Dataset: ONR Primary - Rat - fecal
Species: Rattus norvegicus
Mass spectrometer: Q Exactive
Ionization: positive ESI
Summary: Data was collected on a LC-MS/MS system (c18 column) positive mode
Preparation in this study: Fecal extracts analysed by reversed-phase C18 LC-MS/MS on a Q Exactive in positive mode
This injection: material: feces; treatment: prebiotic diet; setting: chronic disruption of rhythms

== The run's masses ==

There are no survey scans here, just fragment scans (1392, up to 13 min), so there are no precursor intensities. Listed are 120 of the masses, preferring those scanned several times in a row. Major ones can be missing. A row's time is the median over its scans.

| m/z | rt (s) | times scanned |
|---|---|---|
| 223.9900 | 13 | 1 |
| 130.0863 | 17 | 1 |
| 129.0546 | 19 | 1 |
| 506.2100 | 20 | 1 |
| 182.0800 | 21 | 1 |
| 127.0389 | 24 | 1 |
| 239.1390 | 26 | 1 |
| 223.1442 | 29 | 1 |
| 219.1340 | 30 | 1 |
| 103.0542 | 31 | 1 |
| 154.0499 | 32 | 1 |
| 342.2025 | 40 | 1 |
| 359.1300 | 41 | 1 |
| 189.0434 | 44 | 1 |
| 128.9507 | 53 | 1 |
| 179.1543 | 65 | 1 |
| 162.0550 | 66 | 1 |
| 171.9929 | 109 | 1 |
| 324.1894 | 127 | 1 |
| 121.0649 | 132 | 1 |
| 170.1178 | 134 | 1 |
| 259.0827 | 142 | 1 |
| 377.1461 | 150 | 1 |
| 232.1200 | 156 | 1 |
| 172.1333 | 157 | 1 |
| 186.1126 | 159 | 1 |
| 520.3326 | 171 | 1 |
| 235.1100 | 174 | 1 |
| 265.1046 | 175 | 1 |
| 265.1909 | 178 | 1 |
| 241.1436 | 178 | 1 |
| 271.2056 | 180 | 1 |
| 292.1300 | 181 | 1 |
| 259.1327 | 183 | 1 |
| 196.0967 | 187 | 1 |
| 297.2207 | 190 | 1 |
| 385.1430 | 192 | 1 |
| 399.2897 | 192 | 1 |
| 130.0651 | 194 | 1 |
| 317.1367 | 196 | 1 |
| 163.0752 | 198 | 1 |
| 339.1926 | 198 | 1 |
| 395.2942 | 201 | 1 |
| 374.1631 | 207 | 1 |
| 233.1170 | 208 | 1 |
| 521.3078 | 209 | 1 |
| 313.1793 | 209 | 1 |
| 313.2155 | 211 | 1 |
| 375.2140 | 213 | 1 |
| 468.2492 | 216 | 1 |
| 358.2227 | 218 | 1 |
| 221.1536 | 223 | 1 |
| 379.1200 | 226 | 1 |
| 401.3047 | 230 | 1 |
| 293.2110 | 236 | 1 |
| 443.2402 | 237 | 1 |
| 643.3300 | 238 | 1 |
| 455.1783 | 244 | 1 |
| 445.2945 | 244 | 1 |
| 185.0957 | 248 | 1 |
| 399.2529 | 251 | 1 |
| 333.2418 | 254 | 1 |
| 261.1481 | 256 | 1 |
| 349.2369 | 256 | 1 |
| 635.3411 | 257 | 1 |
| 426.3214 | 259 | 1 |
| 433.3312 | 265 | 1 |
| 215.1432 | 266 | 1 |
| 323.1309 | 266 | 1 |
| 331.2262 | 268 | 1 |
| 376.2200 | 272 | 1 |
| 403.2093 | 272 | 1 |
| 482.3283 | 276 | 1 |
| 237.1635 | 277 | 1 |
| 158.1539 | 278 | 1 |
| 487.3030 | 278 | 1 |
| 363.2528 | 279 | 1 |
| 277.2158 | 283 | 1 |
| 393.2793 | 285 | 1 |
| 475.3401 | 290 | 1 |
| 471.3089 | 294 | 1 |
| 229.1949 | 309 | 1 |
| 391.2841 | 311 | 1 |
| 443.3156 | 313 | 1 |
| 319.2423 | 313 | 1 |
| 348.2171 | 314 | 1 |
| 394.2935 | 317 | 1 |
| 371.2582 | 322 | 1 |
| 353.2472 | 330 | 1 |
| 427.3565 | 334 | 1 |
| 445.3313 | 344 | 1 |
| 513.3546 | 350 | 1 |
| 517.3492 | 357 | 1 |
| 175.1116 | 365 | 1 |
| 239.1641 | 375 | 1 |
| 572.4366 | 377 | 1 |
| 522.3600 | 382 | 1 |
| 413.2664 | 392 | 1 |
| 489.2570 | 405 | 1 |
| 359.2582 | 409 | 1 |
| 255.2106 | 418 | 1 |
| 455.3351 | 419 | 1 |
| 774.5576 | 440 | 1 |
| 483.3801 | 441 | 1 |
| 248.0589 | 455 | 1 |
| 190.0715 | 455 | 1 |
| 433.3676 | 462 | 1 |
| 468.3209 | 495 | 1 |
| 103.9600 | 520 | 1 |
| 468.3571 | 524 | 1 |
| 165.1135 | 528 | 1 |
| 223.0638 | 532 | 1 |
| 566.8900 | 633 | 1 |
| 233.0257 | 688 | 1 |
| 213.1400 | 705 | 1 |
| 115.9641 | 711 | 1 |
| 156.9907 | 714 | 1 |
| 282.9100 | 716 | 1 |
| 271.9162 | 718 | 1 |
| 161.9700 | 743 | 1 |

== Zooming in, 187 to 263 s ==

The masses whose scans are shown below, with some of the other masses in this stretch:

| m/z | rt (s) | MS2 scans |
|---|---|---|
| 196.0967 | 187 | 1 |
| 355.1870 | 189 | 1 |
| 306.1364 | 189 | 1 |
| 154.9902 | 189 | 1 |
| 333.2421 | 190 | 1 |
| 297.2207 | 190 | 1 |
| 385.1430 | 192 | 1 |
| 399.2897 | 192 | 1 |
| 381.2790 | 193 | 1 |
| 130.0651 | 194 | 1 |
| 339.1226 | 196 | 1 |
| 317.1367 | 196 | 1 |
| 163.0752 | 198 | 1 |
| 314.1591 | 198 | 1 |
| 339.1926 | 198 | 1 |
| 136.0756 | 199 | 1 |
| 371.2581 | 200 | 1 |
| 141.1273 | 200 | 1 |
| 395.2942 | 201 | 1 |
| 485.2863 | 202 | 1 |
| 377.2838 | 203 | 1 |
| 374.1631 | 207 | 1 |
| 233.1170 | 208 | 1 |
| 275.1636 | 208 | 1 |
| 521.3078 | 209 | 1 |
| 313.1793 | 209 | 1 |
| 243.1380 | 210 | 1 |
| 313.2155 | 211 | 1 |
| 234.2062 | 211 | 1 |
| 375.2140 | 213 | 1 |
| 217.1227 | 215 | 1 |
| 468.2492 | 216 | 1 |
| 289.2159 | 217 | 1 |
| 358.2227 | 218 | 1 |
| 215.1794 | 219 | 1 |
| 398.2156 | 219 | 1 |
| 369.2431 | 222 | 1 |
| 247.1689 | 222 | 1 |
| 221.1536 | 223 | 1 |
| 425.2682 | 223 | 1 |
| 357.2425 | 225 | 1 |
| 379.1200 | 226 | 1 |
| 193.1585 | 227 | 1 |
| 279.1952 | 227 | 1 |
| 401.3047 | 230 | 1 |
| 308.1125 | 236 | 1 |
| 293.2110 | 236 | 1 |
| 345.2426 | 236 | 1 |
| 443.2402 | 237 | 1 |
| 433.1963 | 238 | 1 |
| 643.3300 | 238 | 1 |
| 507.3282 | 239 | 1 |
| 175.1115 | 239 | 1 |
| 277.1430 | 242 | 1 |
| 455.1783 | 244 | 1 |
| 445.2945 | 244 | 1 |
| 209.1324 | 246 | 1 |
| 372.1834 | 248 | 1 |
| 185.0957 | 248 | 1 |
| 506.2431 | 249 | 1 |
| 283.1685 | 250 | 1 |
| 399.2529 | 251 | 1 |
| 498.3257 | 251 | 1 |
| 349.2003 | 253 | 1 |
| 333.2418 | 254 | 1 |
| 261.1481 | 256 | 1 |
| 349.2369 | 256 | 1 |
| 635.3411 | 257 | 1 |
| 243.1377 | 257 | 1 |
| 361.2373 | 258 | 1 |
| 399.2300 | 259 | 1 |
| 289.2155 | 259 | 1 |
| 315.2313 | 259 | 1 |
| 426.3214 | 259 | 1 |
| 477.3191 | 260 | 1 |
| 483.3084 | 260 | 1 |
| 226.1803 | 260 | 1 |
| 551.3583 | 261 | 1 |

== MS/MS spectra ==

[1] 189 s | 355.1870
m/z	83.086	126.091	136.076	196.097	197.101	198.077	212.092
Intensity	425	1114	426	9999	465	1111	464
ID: Fragments with one fitting formula: 126.091 C7H12NO+. Ranked ion formulas (unconfirmed): C17H27N2O6+ 0.33.

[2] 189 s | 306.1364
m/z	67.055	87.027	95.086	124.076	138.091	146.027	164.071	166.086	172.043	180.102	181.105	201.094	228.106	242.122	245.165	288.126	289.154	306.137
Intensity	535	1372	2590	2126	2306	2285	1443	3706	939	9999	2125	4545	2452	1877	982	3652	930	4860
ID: Ion C13H24NO5S+, likely [M+H]+ of C13H23NO5S; structure open. This scan alone may not settle the call. (p = 0.76).
Peak assignments: 67.055 C5H7+; 87.027 C4H7S+; 95.086 C7H11+; 124.076 C7H10NO+ loss of C6H14O4S; 138.091 C8H12NO+ loss of C5H12O4S; 146.027 C5H8NO2S+ loss of C8H16O3; 164.071 C9H10NO2+; 166.086 C9H12NO2+; 172.043 C7H10NO2S+ loss of C6H14O3; 180.102 C10H14NO2+; 201.094 C10H17O2S+ loss of C3H7NO3; 228.106 C11H18NO2S+ loss of C2H6O3; 242.122 C12H20NO2S+ loss of CH2O2 + H2O; 288.126 C13H22NO4S+ loss of H2O; 306.137 precursor

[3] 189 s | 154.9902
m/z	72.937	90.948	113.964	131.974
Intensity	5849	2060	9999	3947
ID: Reads as inorganic or metal-containing ion. (p = 0.80)

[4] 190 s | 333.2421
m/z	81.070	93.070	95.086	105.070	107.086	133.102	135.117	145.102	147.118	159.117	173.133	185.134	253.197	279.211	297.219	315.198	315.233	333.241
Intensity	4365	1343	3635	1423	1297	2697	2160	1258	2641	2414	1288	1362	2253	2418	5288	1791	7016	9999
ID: Ion C21H33O3+, likely [M+H]+ of C21H32O3; structure open. (p = 0.85). Likely class: Steroids and steroid derivatives.
Peak assignments: 81.070 C6H9+; 93.070 C7H9+; 95.086 C7H11+; 105.070 C8H9+; 107.086 C8H11+; 133.102 C10H13+; 135.117 C10H15+ loss of C11H18O3; 145.102 C11H13+ loss of C10H20O3; 147.118 C11H15+ loss of C10H18O3; 159.117 C12H15+ loss of C9H18O3; 173.133 C13H17+ loss of C8H16O3; 185.134 C14H17+ loss of C7H16O3; 279.211 C21H27+ loss of 3 H2O; 315.233 C21H31O2+ loss of H2O; 333.241 precursor

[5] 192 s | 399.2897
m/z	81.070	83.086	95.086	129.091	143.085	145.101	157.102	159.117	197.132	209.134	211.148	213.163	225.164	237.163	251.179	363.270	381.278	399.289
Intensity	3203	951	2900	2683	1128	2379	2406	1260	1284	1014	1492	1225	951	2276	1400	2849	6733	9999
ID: The ion is best explained as C26H39O3+.
Peak assignments: 81.070 C6H9+; 83.086 C6H11+; 95.086 C7H11+; 129.091 C7H13O2+; 143.085 C11H11+; 145.101 C11H13+; 157.102 C12H13+; 159.117 C12H15+; 197.132 C15H17+; 209.134 C16H17+ loss of C10H22O3; 211.148 C16H19+ loss of C10H20O3; 213.163 C16H21+ loss of C10H18O3; 225.164 C17H21+ loss of C9H18O3; 251.179 C19H23+ loss of C7H16O3; 363.270 C26H35O+ loss of 2 H2O; 381.278 C26H37O2+ loss of H2O; 399.289 precursor

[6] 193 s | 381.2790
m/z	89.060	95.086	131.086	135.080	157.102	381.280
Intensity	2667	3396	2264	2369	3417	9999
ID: Tentative composition C26H37O2+. (p = 0.71).
Peak assignments: 95.086 C7H11+; 131.086 C10H11+; 135.080 C9H11O+; 157.102 C12H13+; 381.280 precursor

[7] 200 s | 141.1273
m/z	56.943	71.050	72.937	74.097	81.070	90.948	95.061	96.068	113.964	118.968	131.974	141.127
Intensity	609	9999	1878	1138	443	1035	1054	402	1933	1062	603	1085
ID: Ion C9H17O+, likely [M+H]+ of C9H16O; structure open. (p = 0.96). Likely class: Organooxygen compounds.
Structure candidates for C9H16O [M+H]+, most likely first: 3-nonen-2-one, CCCCCC=CC(C)=O, p=0.47; nona-1,3-dien-1-ol, CCCCCC=CC=CO, p=0.09; 6-methylocta-1,3-dien-1-ol, CCC(C)CC=CC=CO, p=0.07; 6-methyloct-3-en-2-one, CCC(C)CC=CC(C)=O, p=0.03; something else, p=0.34
Peak assignments: 71.050 C4H7O+ loss of C5H10; 81.070 C6H9+ loss of C3H8O; 141.127 precursor

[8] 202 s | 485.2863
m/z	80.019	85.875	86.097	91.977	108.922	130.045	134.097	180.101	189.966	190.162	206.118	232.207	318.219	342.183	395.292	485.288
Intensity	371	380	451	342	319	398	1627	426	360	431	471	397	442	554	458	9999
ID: Fragments with one fitting formula: 134.097 C9H12N+, 86.097 C5H12N+. Possible markers: 86.097 (leucine or isoleucine immonium).

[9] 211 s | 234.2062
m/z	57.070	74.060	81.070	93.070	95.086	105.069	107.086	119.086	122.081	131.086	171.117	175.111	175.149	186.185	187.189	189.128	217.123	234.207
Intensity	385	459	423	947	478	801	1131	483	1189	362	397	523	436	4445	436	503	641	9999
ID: Tentative composition C12H28NO3+. (p = 0.69).
Peak assignments: 57.070 C4H9+ loss of C8H19NO3; 74.060 C3H8NO+ loss of C9H20O2; 81.070 C6H9+; 93.070 C7H9+; 95.086 C7H11+; 105.069 C8H9+; 107.086 C8H11+; 119.086 C9H11+; 122.081 C4H12NO3+ loss of C8H16; 186.185 C11H24NO+ loss of CH4O2; 234.207 precursor

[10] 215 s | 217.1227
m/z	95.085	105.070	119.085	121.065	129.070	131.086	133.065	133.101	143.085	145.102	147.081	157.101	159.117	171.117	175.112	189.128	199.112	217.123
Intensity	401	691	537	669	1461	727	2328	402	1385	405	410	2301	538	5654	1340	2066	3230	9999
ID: Composition C14H17O2+; not identified further. (p = 1.00).
Peak assignments: 95.085 C7H11+ loss of C7H6O2; 105.070 C8H9+ loss of C6H8O2; 119.085 C9H11+ loss of C5H6O2; 121.065 C8H9O+ loss of C6H8O; 129.070 C10H9+ loss of C4H8O2; 131.086 C10H11+ loss of C4H6O2; 133.065 C9H9O+ loss of C5H8O; 133.101 C10H13+ loss of C4H4O2; 143.085 C11H11+ loss of C3H6O2; 145.102 C11H13+ loss of C3H4O2; 147.081 C10H11O+ loss of C4H6O; 157.101 C12H13+ loss of C2H4O2; 159.117 C12H15+ loss of C2H2O2; 171.117 C13H15+ loss of CH2O2; 175.112 C12H15O+ loss of C2H2O; 189.128 C13H17O+ loss of CO; 199.112 C14H15O+ loss of H2O; 217.123 precursor

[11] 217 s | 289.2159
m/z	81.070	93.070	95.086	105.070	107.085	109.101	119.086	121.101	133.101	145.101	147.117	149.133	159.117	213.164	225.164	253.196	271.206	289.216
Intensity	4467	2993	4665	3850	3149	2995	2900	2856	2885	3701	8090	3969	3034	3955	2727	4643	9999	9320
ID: [M+H]+ of C19H28O2. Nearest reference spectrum Dehydroepiandrosterone, CC12CCC3C(CC=C4CC(O)CCC43C)C1CCC2=O; the fit is partial, so an isomer is as likely. Ambiguous: androstanedione (CC12CCC3C(CCC4CC(=O)CCC43C)C1CCC2=O) fits too. Belongs to Lipids and lipid-like molecules > Steroids and steroid derivatives.
Peak assignments: 81.070 C6H9+; 93.070 C7H9+ loss of C12H20O2; 95.086 C7H11+ loss of C12H18O2; 105.070 C8H9+ loss of C11H20O2; 107.085 C8H11+ loss of C11H18O2; 109.101 C8H13+ loss of C11H16O2; 119.086 C9H11+ loss of C10H18O2; 121.101 C9H13+ loss of C10H16O2; 133.101 C10H13+ loss of C9H16O2; 145.101 C11H13+ loss of C8H16O2; 147.117 C11H15+ loss of C8H14O2; 149.133 C11H17+ loss of C8H12O2; 159.117 C12H15+ loss of C7H14O2; 213.164 C16H21+ loss of C3H8O2; 225.164 C17H21+; 253.196 C19H25+ loss of 2 H2O; 271.206 C19H27O+ loss of H2O; 289.216 precursor

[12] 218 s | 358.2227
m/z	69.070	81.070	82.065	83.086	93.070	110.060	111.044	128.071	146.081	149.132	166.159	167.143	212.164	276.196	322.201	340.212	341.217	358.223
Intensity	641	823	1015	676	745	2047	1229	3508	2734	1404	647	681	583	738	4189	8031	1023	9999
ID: Tentative composition C18H32NO6+. This ion alone may not settle the call. (p = 0.57).
Peak assignments: 69.070 C5H9+; 81.070 C6H9+; 82.065 C5H8N+; 83.086 C6H11+; 93.070 C7H9+; 110.060 C6H8NO+; 111.044 C6H7O2+; 128.071 C6H10NO2+; 146.081 C6H12NO3+; 149.132 C11H17+; 166.159 C11H20N+ loss of C7H12O6; 167.143 C11H19O+ loss of C7H13NO5; 212.164 C12H22NO2+ loss of C6H10O4; 276.196 C17H26NO2+; 322.201 C18H28NO4+ loss of 2 H2O; 340.212 C18H30NO5+ loss of H2O; 358.223 precursor

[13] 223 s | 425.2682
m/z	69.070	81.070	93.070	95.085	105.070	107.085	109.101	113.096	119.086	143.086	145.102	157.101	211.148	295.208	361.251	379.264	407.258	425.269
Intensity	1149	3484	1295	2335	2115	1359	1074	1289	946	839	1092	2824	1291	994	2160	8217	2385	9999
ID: Composition C27H37O4+; not identified further. (p = 0.99).
Peak assignments: 69.070 C5H9+; 81.070 C6H9+; 93.070 C7H9+; 95.085 C7H11+; 105.070 C8H9+; 107.085 C8H11+; 109.101 C8H13+; 113.096 C7H13O+; 119.086 C9H11+; 143.086 C11H11+; 145.102 C11H13+; 157.101 C12H13+; 211.148 C16H19+; 379.264 C26H35O2+ loss of CH2O2; 407.258 C27H35O3+ loss of H2O; 425.269 precursor

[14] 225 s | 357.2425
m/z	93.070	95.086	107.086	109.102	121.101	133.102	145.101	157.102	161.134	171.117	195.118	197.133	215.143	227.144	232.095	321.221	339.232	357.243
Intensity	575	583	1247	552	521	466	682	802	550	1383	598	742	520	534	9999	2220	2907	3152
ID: Tentative composition C23H33O3+.

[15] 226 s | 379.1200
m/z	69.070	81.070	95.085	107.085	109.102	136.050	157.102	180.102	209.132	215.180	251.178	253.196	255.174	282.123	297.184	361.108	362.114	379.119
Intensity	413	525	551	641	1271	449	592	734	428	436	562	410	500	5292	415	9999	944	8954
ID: Formula C15H16ClFN8O ([M+H]+), rings plus double bonds: 11. No structure assigned.
Peak assignments: 69.070 C5H9+; 81.070 C6H9+; 95.085 C7H11+; 107.085 C8H11+; 109.102 C8H13+; 136.050 C6H6N3O+; 361.108 C15H15ClFN8+ loss of H2O; 379.119 precursor

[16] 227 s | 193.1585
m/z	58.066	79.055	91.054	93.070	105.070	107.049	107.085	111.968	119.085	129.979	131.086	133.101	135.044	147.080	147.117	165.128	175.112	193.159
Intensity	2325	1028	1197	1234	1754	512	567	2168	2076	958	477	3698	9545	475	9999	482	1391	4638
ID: Composition C13H21O+; not identified further. (p = 0.99).
Peak assignments: 79.055 C6H7+ loss of C7H14O; 91.054 C7H7+ loss of C6H14O; 93.070 C7H9+ loss of C6H12O; 105.070 C8H9+ loss of C5H12O; 107.049 C7H7O+ loss of C6H14; 107.085 C8H11+ loss of C5H10O; 119.085 C9H11+ loss of C4H10O; 131.086 C10H11+; 133.101 C10H13+ loss of C3H8O; 147.117 C11H15+ loss of C2H6O; 165.128 C11H17O+ loss of C2H4; 193.159 precursor

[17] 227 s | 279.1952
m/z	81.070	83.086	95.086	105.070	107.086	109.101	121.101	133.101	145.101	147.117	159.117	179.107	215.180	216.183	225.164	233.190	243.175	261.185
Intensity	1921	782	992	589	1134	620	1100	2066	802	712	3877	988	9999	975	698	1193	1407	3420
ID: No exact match. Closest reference: a known compound, CC(C)=CCCC(C)C1CCC(C)C12CC=C(C(=O)O)C(O)C2 ([M+H]+ 321.2424), shifted by -42.0470 (-C3H6). Formula C17H26O3, [M+H]+. Treat the relationship as a lead only.
Peak assignments: 81.070 C6H9+ loss of C11H18O3; 83.086 C6H11+ loss of C11H16O3; 95.086 C7H11+ loss of C10H16O3; 105.070 C8H9+ loss of C9H18O3; 107.086 C8H11+ loss of C9H16O3; 109.101 C8H13+ loss of C9H14O3; 121.101 C9H13+ loss of C8H14O3; 133.101 C10H13+ loss of C7H14O3; 145.101 C11H13+ loss of C6H14O3; 147.117 C11H15+ loss of C6H12O3; 159.117 C12H15+ loss of C5H12O3; 179.107 C11H15O2+ loss of C6H12O; 215.180 C16H23+ loss of CH2O2 + H2O; 225.164 C17H21+ loss of 3 H2O; 243.175 C17H23O+ loss of 2 H2O; 261.185 C17H25O2+ loss of H2O

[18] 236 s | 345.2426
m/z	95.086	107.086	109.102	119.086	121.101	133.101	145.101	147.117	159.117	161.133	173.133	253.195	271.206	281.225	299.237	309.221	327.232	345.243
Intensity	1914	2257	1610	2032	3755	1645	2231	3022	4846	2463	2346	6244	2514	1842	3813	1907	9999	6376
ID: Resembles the [M+H-2H2O]+ spectrum of Muricholic acid (CC(CCC(=O)O)C1CCC2C3C(O)C(O)C4CC(O)CCC4(C)C3CCC12C, m/z 373.2737); the precursor differs by -C2H4. Ion formula C22H33O3+. The link is tentative.
Peak assignments: 95.086 C7H11+; 107.086 C8H11+; 109.102 C8H13+; 119.086 C9H11+; 121.101 C9H13+; 133.101 C10H13+; 145.101 C11H13+; 147.117 C11H15+ loss of C11H18O3; 159.117 C12H15+ loss of C10H18O3; 161.133 C12H17+ loss of C10H16O3; 173.133 C13H17+ loss of C9H16O3; 309.221 C22H29O+ loss of 2 H2O; 327.232 C22H31O2+ loss of H2O; 345.243 precursor

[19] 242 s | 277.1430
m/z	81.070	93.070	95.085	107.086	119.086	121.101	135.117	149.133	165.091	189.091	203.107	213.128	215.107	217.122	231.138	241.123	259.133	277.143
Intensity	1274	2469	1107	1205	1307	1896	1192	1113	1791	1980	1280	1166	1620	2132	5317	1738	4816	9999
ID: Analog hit: 7alpha-Hydroxydehydrocostus lactone | C=C1CCC2(O)C(=C)C(=O)OC2C2C(=C)CCC12 | [M+H]+ | delta +30.0106 | +CH2O. So [M+H]+ of C16H20O4. The scaffold is a hypothesis.
Peak assignments: 81.070 C6H9+ loss of C10H12O4; 93.070 C7H9+ loss of C9H12O4; 95.085 C7H11+ loss of C9H10O4; 107.086 C8H11+ loss of C8H10O4; 119.086 C9H11+ loss of C7H10O4; 121.101 C9H13+ loss of C7H8O4; 135.117 C10H15+ loss of C6H6O4; 149.133 C11H17+ loss of C5H4O4; 165.091 C10H13O2+ loss of C6H8O2; 189.091 C12H13O2+ loss of C4H8O2; 203.107 C13H15O2+ loss of C3H6O2; 213.128 C15H17O+ loss of CH2O2 + H2O; 217.122 C14H17O2+ loss of C2H4O2; 231.138 C15H19O2+ loss of CH2O2; 241.123 C16H17O2+ loss of 2 H2O; 259.133 C16H19O3+ loss of H2O; 277.143 precursor

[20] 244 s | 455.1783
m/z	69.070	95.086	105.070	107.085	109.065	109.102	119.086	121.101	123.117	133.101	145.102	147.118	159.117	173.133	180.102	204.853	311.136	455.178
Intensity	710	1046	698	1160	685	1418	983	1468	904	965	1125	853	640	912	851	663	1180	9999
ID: Tentative composition C22H28N2NaO7+. This ion alone may not settle the call. (p = 0.86).
Peak assignments: 69.070 C5H9+; 95.086 C7H11+; 105.070 C8H9+; 107.085 C8H11+; 109.065 C7H9O+; 109.102 C8H13+; 119.086 C9H11+; 121.101 C9H13+; 123.117 C9H15+; 133.101 C10H13+; 145.102 C11H13+; 147.118 C11H15+; 159.117 C12H15+; 173.133 C13H17+; 180.102 C10H14NO2+; 311.136 C16H20N2NaO3+ loss of C6H8O4; 455.178 precursor

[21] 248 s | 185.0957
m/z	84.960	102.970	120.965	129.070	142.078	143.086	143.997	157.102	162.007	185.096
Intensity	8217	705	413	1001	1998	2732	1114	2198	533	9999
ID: Composition C13H13O+; not identified further. May be an in-source fragment.

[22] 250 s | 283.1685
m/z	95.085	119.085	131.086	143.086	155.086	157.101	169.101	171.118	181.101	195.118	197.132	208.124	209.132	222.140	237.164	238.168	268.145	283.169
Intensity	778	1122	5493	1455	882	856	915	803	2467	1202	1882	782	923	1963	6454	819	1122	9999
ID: Ion C19H23O2+, likely [M+H]+ of C19H22O2; structure open. (p = 0.71).
Peak assignments: 95.085 C7H11+ loss of C12H12O2; 119.085 C9H11+ loss of C10H12O2; 131.086 C10H11+ loss of C9H12O2; 143.086 C11H11+ loss of C8H12O2; 155.086 C12H11+ loss of C7H12O2; 157.101 C12H13+ loss of C7H10O2; 169.101 C13H13+ loss of C6H10O2; 171.118 C13H15+ loss of C6H8O2; 181.101 C14H13+ loss of C5H10O2; 195.118 C15H15+ loss of C4H8O2; 197.132 C15H17+ loss of C4H6O2; 209.132 C16H17+ loss of C3H6O2; 222.140 C17H18+•; 237.164 C18H21+ loss of CH2O2; 283.169 precursor

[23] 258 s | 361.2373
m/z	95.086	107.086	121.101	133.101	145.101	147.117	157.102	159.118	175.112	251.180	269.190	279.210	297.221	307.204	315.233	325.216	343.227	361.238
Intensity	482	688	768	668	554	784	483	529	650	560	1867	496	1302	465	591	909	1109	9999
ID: Level 3: related to the [M+H-H2O]+ ion of a known compound, CC1(C(=O)O)CCCC2(C)C1CCC13CC(CCC21)C1(CO)OC31, with +C2H4O (+44.0262 Da). That gives C22H33O4+. Treat the relationship as a lead only.
Peak assignments: 95.086 C7H11+; 107.086 C8H11+; 121.101 C9H13+; 133.101 C10H13+; 145.101 C11H13+; 147.117 C11H15+; 157.102 C12H13+; 159.118 C12H15+; 175.112 C12H15O+ loss of C10H18O3; 269.190 C19H25O+ loss of C3H8O3; 297.221 C21H29O+ loss of CH2O2 + H2O; 315.233 C21H31O2+ loss of CH2O2; 325.216 C22H29O2+ loss of 2 H2O; 343.227 C22H31O3+ loss of H2O; 361.238 precursor

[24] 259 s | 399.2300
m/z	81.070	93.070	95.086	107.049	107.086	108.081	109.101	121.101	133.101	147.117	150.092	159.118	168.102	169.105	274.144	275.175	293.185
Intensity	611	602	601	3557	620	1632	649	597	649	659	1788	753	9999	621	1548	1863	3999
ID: Ion C23H31N2O4+, likely [M+H]+ of C23H30N2O4; structure open. (p = 0.81).
Peak assignments: 81.070 C6H9+; 93.070 C7H9+; 95.086 C7H11+; 107.049 C7H7O+; 107.086 C8H11+; 108.081 C7H10N+; 109.101 C8H13+; 121.101 C9H13+; 133.101 C10H13+; 147.117 C11H15+; 150.092 C9H12NO+; 159.118 C12H15+; 168.102 C9H14NO2+; 274.144 C16H20NO3+ loss of C7H11NO; 275.175 C16H23N2O2+ loss of C7H8O2; 293.185 C16H25N2O3+ loss of C7H6O

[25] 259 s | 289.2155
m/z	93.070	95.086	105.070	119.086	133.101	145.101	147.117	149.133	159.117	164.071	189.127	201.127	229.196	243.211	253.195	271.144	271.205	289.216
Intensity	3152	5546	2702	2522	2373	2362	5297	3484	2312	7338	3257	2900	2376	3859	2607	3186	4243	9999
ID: Mass differences fit H2O to 271.205, 2 H2O to 253.195, CH2O2 to 243.211. Fragments with one fitting formula: 159.117 C12H15+, 149.133 C11H17+, 147.117 C11H15+, 145.101 C11H13+, 133.101 C10H13+, 119.086 C9H11+, 105.070 C8H9+, 95.086 C7H11+, 93.070 C7H9+.

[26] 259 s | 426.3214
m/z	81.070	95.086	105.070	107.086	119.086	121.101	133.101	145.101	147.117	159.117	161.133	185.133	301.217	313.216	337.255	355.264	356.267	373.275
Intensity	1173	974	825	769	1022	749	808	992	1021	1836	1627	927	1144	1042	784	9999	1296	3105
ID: Likely Muricholic acid, CC(CCC(=O)O)C1CCC2C3C(O)C(O)C4CC(O)CCC4(C)C3CCC12C (C24H40O5, [M+NH4]+). (p = 0.72). Likely class: Steroids and steroid derivatives.
Structure candidates for C24H40O5 [M+NH4]+, most likely first: Muricholic acid, CC(CCC(=O)O)C1CCC2C3C(O)C(O)C4CC(O)CCC4(C)C3CCC12C, p=0.72; CC(CCC(=O)O)C1CCC2C3C(O)CC4CC(O)CCC4(C)C3C(O)CC12C, p=0.05; something else, p=0.23
Peak assignments: 81.070 C6H9+; 95.086 C7H11+; 105.070 C8H9+; 107.086 C8H11+; 119.086 C9H11+; 121.101 C9H13+; 133.101 C10H13+; 145.101 C11H13+; 147.117 C11H15+; 159.117 C12H15+; 161.133 C12H17+; 185.133 C14H17+; 313.216 C21H29O2+; 355.264 C24H35O2+; 373.275 C24H37O3+ loss of 2 H2O + NH3

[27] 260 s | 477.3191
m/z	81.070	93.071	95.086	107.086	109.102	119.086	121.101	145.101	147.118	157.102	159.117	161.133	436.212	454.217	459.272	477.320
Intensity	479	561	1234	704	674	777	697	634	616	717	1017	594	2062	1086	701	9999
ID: Fragments with one fitting formula: 161.133 C12H17+, 159.117 C12H15+, 157.102 C12H13+, 147.118 C11H15+, 145.101 C11H13+, 121.101 C9H13+, 119.086 C9H11+, 109.102 C8H13+, 107.086 C8H11+, 95.086 C7H11+, 93.071 C7H9+, 81.070 C6H9+.

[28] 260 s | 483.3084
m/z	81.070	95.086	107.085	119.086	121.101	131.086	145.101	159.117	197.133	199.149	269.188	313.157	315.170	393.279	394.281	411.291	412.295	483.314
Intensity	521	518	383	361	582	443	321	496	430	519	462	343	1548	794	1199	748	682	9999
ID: Fragments with one fitting formula: 159.117 C12H15+, 145.101 C11H13+, 131.086 C10H11+, 121.101 C9H13+, 119.086 C9H11+, 107.085 C8H11+, 95.086 C7H11+, 81.070 C6H9+.

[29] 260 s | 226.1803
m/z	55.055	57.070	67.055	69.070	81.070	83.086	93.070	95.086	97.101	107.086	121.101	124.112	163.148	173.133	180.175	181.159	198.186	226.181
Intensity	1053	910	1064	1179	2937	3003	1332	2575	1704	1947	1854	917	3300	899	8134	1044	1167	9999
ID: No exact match. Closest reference: FA 13:1;O2 ([M+H-H2O]+ 227.1642), shifted by -0.9840 (+HN -O). That gives C13H24NO2+. Reads as O replaced by NH (such as acid to amide). The formula is firmer than the structure.
Peak assignments: 55.055 C4H7+ loss of C9H17NO2; 57.070 C4H9+ loss of C9H15NO2; 67.055 C5H7+ loss of C8H17NO2; 69.070 C5H9+ loss of C8H15NO2; 81.070 C6H9+ loss of C7H15NO2; 83.086 C6H11+ loss of C7H13NO2; 93.070 C7H9+ loss of C6H15NO2; 95.086 C7H11+ loss of C6H13NO2; 97.101 C7H13+ loss of C6H11NO2; 107.086 C8H11+ loss of C5H13NO2; 121.101 C9H13+ loss of C4H11NO2; 124.112 C8H14N+ loss of C5H10O2; 163.148 C12H19+ loss of CH5NO2; 180.175 C12H22N+ loss of CH2O2; 181.159 C12H21O+ loss of CH3NO; 226.181 precursor

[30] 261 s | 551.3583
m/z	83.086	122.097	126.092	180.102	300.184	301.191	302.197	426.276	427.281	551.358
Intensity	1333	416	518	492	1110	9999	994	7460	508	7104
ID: Tentative composition C32H47N4O4+. (p = 0.50).
Peak assignments: 83.086 C6H11+; 122.097 C8H12N+; 126.092 C7H12NO+; 180.102 C10H14NO2+; 300.184 C18H24N2O2+•; 301.191 C18H25N2O2+; 426.276 C25H36N3O3+ loss of C7H11NO; 551.358 precursor

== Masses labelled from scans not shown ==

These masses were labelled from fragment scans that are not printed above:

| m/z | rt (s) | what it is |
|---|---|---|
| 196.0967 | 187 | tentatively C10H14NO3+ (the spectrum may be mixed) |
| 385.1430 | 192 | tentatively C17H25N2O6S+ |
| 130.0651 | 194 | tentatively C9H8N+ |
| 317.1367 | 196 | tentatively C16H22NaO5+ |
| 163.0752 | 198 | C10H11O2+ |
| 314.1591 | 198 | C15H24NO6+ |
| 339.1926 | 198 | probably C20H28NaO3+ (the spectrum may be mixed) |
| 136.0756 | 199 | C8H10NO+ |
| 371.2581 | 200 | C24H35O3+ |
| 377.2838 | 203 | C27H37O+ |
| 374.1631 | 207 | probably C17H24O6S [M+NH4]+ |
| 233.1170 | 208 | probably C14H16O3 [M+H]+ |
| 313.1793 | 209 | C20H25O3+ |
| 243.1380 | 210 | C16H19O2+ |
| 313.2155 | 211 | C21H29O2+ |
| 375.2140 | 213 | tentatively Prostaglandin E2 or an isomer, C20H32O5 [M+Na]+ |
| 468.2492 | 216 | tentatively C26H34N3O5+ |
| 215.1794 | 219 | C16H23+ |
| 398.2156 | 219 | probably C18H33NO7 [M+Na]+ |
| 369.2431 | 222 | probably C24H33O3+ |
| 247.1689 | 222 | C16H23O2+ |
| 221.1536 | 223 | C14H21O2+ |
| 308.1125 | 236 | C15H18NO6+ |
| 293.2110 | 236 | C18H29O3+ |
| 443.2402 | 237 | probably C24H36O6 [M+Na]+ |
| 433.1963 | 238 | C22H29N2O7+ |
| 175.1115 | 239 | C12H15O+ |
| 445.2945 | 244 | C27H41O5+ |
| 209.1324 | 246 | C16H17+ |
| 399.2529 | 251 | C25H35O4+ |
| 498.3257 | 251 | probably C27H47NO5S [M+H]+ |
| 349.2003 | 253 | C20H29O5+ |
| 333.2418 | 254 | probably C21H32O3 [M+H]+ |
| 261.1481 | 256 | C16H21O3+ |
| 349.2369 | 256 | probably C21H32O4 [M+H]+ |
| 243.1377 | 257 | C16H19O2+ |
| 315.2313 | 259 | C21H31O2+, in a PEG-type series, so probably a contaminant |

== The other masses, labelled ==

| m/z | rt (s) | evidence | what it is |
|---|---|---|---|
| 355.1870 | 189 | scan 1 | no label |
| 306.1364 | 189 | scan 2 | probably C13H23NO5S [M+H]+ |
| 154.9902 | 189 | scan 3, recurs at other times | probably an inorganic or metal-containing ion (perhaps background, or a peak's tail) |
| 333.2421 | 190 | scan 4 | probably C21H32O3 [M+H]+ |
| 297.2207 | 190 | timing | probably [M+H-2H2O]+ of the molecule that gives 333.2421 (C21H32O3) |
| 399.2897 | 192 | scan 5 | C26H39O3+ |
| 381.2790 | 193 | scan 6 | tentatively C26H37O2+ |
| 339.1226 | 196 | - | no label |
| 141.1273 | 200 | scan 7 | probably C9H16O [M+H]+ |
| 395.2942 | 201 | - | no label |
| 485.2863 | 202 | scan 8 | no label |
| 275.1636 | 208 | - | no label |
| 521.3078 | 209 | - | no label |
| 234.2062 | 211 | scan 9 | tentatively C12H28NO3+ |
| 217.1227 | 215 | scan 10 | C14H17O2+ |
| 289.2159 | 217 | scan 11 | tentatively Dehydroepiandrosterone or an isomer, C19H28O2 [M+H]+ |
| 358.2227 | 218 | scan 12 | tentatively C18H32NO6+ |
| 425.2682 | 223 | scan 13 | C27H37O4+ |
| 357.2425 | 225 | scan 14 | tentatively C23H33O3+ |
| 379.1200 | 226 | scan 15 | probably C15H16ClFN8O [M+H]+ |
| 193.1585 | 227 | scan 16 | C13H21O+ |
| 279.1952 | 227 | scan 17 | probably C17H26O3 [M+H]+ |
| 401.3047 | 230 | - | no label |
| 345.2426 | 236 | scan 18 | C22H33O3+ |
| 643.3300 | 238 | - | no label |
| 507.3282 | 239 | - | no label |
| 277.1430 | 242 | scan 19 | probably C16H20O4 [M+H]+ |
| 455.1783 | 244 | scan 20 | tentatively C22H28N2NaO7+ |
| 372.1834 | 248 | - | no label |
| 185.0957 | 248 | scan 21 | probably C13H13O+ |
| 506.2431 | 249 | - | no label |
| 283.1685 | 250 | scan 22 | probably C19H22O2 [M+H]+ |
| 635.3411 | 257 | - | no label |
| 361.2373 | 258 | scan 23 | C22H33O4+ |
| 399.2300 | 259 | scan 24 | probably C23H30N2O4 [M+H]+ |
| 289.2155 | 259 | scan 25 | no label |
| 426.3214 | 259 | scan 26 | likely Muricholic acid, C24H40O5 [M+NH4]+ |
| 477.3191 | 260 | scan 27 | no label |
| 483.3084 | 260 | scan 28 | no label |
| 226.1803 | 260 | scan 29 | C13H24NO2+ |
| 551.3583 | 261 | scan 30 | tentatively C32H47N4O4+ |

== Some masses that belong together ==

- At 190 s, 2 masses probably come from one molecule, C21H32O3: 333.2421 [M+H]+ and 297.2207 [M+H-2H2O]+.